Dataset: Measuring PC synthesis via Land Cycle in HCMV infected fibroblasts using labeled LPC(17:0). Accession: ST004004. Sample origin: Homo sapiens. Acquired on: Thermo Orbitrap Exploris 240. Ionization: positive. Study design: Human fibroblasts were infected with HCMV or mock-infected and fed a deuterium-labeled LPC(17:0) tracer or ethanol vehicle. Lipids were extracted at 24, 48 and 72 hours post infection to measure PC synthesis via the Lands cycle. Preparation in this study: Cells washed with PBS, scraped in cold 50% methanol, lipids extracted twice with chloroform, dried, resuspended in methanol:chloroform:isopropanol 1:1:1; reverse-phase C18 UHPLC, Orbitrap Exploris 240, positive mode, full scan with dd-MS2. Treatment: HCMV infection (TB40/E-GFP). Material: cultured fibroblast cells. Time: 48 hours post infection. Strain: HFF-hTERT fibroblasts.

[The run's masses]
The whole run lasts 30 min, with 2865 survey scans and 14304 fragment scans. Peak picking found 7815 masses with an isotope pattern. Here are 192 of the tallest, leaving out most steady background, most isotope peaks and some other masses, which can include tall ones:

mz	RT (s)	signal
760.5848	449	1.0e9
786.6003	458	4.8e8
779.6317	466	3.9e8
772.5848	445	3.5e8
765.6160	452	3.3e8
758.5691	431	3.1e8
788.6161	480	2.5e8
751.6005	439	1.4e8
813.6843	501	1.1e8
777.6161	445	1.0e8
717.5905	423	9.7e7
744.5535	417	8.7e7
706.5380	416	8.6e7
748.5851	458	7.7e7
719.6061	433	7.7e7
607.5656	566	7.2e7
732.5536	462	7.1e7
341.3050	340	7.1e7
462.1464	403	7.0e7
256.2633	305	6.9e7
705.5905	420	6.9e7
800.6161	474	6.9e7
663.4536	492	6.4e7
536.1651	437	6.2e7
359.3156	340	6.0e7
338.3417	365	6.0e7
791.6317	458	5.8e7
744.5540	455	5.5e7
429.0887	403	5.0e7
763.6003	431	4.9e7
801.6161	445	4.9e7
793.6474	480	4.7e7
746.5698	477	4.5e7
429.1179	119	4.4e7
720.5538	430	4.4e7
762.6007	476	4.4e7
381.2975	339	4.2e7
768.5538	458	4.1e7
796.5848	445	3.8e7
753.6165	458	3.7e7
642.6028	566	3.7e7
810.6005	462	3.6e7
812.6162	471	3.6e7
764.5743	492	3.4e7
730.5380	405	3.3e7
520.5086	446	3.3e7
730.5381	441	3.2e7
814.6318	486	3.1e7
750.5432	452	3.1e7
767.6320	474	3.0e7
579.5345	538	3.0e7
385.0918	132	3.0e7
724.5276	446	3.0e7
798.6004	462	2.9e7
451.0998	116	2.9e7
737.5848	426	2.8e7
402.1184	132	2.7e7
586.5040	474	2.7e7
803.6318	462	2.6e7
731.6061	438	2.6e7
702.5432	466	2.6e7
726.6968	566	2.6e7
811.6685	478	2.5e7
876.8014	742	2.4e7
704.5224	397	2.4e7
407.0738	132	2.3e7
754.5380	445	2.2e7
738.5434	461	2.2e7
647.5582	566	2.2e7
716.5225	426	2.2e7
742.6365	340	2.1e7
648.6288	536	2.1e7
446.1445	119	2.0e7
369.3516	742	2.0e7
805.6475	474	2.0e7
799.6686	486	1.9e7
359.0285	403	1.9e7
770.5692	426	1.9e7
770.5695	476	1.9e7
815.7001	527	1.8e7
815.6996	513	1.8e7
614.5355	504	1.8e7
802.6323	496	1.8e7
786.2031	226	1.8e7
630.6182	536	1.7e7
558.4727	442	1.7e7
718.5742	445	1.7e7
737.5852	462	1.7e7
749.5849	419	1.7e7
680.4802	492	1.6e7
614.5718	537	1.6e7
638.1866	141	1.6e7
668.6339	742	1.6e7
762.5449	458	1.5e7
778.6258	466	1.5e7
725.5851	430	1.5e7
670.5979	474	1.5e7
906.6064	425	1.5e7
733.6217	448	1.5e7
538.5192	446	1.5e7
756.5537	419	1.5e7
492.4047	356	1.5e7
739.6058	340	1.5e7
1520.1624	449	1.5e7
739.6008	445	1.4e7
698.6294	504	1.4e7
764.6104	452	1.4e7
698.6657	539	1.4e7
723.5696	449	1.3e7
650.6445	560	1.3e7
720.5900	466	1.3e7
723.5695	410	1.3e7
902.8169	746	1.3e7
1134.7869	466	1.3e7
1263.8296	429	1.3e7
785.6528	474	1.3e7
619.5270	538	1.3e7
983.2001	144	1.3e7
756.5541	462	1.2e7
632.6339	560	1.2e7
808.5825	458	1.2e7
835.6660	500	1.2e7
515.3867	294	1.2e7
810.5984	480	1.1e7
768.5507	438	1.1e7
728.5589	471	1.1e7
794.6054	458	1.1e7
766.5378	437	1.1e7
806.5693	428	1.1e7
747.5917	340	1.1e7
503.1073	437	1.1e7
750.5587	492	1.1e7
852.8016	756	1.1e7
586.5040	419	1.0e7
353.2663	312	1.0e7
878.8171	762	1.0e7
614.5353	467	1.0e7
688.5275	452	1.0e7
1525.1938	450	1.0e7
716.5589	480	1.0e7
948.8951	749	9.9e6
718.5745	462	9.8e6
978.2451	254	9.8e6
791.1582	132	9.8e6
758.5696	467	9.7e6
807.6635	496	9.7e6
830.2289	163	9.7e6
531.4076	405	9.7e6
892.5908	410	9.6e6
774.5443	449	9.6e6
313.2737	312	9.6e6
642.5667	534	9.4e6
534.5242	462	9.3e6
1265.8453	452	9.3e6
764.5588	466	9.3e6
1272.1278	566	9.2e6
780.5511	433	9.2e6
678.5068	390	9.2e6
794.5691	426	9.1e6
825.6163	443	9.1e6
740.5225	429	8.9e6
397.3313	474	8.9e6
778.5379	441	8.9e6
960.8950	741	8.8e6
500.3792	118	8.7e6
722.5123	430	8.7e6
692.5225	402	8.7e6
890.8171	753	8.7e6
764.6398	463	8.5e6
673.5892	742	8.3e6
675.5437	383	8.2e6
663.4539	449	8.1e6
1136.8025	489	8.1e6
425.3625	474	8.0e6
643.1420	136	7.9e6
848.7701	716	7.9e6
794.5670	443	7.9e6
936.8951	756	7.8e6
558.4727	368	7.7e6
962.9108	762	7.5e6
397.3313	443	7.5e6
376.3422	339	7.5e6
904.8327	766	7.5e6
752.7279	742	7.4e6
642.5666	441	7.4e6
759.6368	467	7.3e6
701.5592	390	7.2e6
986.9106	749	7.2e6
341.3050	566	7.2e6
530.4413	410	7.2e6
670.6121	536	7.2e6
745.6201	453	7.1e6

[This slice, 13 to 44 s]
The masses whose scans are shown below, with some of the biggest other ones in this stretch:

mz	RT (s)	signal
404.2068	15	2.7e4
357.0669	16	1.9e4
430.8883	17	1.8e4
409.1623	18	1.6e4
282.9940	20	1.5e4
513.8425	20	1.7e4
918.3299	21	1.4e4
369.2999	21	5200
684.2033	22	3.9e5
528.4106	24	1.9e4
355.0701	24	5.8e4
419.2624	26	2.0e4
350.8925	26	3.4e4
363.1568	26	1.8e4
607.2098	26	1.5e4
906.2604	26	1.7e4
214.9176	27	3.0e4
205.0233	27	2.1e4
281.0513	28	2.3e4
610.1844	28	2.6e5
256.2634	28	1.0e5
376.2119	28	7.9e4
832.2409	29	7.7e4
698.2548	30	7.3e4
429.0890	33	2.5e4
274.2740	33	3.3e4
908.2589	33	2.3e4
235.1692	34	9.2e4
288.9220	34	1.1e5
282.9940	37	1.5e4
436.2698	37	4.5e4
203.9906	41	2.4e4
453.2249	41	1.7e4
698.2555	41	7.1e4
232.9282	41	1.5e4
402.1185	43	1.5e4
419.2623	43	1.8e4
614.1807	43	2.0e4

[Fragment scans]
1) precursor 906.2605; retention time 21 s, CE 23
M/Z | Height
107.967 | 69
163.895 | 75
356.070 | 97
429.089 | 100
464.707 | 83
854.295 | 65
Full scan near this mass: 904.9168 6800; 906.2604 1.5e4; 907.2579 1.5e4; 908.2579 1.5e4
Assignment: Reads as siloxane background ion. This scan alone may not settle the call.

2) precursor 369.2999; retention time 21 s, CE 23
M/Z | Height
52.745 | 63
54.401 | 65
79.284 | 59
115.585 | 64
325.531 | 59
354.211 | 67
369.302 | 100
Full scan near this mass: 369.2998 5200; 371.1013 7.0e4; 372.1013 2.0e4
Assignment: Tentative composition C22H41O4+. This scan alone may not settle the call. Much of the strong signal is not assigned to this ion.

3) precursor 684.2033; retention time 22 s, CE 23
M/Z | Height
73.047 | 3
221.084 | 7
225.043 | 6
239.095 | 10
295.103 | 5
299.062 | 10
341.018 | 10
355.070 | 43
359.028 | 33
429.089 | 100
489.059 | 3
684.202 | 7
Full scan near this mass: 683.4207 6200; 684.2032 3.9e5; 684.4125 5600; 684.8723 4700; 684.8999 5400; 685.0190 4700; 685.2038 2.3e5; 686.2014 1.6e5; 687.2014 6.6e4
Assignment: Reads as siloxane background ion.

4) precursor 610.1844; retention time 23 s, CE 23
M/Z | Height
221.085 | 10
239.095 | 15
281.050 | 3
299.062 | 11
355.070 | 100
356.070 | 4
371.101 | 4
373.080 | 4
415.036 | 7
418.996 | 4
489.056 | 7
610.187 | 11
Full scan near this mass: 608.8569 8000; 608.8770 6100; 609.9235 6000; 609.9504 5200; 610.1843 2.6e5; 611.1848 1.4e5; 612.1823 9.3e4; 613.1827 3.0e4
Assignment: Reads as siloxane background ion.

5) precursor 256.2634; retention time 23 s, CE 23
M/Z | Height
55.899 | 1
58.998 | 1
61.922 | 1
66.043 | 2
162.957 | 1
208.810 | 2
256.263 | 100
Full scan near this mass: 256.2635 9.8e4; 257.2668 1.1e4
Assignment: Tentative composition C16H34NO+. This ion alone may not settle the call.

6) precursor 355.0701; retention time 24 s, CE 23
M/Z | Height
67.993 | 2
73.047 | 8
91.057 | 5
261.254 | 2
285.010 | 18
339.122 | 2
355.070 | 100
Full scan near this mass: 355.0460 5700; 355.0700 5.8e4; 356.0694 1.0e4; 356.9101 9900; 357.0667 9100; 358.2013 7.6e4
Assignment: Reads as siloxane background ion.

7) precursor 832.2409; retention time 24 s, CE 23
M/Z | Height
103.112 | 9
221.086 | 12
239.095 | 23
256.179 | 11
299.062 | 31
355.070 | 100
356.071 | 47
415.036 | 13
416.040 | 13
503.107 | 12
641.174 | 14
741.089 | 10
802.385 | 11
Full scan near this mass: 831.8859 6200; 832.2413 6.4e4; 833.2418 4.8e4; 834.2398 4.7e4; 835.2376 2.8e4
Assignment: Reads as siloxane background ion.

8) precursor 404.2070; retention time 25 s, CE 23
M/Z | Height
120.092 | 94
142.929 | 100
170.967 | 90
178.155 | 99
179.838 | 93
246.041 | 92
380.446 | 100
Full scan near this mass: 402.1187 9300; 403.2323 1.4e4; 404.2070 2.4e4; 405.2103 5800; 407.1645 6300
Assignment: Tentative composition C22H30NO6+. This ion alone may not settle the call. Much of the strong signal is not assigned to this ion.

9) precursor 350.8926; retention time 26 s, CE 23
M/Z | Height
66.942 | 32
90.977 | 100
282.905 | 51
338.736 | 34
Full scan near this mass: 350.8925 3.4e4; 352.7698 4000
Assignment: Reads as inorganic or metal-containing ion.

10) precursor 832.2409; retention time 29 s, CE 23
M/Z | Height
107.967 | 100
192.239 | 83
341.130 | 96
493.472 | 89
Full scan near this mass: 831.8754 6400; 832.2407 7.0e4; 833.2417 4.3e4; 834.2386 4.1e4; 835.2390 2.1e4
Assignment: Reads as siloxane background ion. This scan alone may not settle the call.

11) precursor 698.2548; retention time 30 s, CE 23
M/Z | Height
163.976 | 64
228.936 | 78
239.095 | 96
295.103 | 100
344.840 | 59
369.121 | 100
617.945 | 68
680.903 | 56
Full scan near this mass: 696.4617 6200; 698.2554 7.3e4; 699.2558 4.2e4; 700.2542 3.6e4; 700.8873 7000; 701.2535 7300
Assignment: Reads as siloxane background ion. This scan alone may not settle the call.

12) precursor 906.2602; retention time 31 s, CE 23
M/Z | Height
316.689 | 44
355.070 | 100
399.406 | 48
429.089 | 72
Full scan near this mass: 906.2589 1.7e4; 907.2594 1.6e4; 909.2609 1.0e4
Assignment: Reads as siloxane background ion. This scan alone may not settle the call.

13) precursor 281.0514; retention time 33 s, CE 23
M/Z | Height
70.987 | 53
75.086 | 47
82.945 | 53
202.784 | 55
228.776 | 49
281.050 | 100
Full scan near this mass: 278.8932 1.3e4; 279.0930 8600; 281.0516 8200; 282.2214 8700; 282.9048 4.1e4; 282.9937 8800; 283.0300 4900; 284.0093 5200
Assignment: Reads as inorganic or metal-containing ion.

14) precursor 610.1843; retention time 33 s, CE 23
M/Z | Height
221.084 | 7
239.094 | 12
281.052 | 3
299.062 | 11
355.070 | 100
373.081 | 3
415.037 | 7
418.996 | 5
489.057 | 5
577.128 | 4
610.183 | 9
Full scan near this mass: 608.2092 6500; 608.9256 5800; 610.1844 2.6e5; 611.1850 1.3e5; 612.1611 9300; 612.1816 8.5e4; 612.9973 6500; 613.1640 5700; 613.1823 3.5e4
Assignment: Reads as siloxane background ion.

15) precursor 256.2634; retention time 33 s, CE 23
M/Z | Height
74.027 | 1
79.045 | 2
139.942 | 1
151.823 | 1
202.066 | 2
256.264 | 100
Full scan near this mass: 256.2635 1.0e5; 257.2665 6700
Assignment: Tentative composition C16H34NO+.

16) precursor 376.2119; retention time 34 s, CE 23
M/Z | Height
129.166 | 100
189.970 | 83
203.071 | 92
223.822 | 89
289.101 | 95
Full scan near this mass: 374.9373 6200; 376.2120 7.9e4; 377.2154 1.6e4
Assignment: Tentative composition C21H30NO5+. This scan alone may not settle the call. Much of the strong signal is not assigned to this ion.

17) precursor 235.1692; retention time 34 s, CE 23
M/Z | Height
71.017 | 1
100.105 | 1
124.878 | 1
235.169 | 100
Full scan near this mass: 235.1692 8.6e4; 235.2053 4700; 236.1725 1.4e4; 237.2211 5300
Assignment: Tentative composition C15H23O2+.

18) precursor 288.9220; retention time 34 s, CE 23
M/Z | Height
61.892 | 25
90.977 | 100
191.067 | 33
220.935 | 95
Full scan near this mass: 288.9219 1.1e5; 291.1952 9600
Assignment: Reads as inorganic or metal-containing ion.

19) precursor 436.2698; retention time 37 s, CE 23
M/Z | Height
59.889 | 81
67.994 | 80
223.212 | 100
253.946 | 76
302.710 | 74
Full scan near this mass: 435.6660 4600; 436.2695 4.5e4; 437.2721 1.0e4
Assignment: Tentative composition C24H38NO6+. This scan alone may not settle the call. Much of the strong signal is not assigned to this ion.

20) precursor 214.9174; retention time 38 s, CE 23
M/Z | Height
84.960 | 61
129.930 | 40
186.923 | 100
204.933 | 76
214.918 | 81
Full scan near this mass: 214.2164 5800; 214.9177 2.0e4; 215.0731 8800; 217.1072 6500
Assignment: Reads as inorganic or metal-containing ion.

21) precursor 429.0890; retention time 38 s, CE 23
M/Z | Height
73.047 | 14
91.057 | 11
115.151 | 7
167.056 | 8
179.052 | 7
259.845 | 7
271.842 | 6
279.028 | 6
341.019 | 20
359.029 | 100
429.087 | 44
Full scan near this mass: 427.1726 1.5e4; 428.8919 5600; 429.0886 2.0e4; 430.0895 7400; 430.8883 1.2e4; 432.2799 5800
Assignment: Reads as siloxane background ion.

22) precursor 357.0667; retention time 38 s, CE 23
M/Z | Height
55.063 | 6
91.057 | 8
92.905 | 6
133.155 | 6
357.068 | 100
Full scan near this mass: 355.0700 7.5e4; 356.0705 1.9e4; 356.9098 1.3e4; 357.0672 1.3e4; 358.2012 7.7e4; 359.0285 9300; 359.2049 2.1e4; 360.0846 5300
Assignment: Tentative composition C19H14N2NaO2S+. The spectrum may be mixed.

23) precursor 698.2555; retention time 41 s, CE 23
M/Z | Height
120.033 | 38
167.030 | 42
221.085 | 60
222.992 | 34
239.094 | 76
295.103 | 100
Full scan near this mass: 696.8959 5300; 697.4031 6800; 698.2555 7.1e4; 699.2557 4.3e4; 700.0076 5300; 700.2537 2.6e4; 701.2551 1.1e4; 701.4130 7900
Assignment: Reads as siloxane background ion. This scan alone may not settle the call.

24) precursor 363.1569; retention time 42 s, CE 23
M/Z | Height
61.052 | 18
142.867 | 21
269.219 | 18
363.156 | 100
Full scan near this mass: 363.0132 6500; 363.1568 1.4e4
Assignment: Tentative composition C21H24NaO4+. This ion alone may not settle the call.

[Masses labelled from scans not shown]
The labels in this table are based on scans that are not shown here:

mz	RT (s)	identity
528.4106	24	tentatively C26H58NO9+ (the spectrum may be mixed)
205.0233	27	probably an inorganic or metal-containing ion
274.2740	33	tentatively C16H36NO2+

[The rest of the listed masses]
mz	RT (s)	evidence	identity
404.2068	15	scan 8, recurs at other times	tentatively C22H30NO6+ (the spectrum may be mixed) (perhaps background, or a peak's tail)
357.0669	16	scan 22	tentatively C19H14N2NaO2S+ (the spectrum may be mixed)
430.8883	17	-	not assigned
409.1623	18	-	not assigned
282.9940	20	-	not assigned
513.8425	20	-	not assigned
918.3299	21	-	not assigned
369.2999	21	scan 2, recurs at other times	tentatively C22H41O4+ (the spectrum may be mixed) (perhaps background, or a peak's tail)
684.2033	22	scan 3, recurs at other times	probably a siloxane background ion (perhaps background, or a peak's tail)
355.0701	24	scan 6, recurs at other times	probably a siloxane background ion (perhaps background, or a peak's tail)
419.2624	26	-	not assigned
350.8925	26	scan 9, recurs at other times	probably an inorganic or metal-containing ion (perhaps background, or a peak's tail)
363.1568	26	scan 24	tentatively C21H24NaO4+
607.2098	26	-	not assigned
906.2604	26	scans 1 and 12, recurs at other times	probably a siloxane background ion (perhaps background, or a peak's tail)
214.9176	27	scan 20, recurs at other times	probably an inorganic or metal-containing ion (perhaps background, or a peak's tail)
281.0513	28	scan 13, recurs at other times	probably an inorganic or metal-containing ion (perhaps background, or a peak's tail)
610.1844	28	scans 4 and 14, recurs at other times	probably a siloxane background ion (perhaps background, or a peak's tail)
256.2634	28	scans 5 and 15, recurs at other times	tentatively C16H34NO+ (perhaps background, or a peak's tail)
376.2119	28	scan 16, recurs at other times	tentatively C21H30NO5+ (the spectrum may be mixed) (perhaps background, or a peak's tail)
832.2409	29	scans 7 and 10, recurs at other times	probably a siloxane background ion (perhaps background, or a peak's tail)
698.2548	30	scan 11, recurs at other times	probably a siloxane background ion (perhaps background, or a peak's tail)
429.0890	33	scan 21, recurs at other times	probably a siloxane background ion (perhaps background, or a peak's tail)
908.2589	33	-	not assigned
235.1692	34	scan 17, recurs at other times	tentatively C15H23O2+ (perhaps background, or a peak's tail)
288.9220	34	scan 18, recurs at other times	probably an inorganic or metal-containing ion (perhaps background, or a peak's tail)
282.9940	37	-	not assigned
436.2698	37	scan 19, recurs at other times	tentatively C24H38NO6+ (the spectrum may be mixed) (perhaps background, or a peak's tail)
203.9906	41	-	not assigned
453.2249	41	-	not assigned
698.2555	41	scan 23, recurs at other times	probably a siloxane background ion (perhaps background, or a peak's tail)
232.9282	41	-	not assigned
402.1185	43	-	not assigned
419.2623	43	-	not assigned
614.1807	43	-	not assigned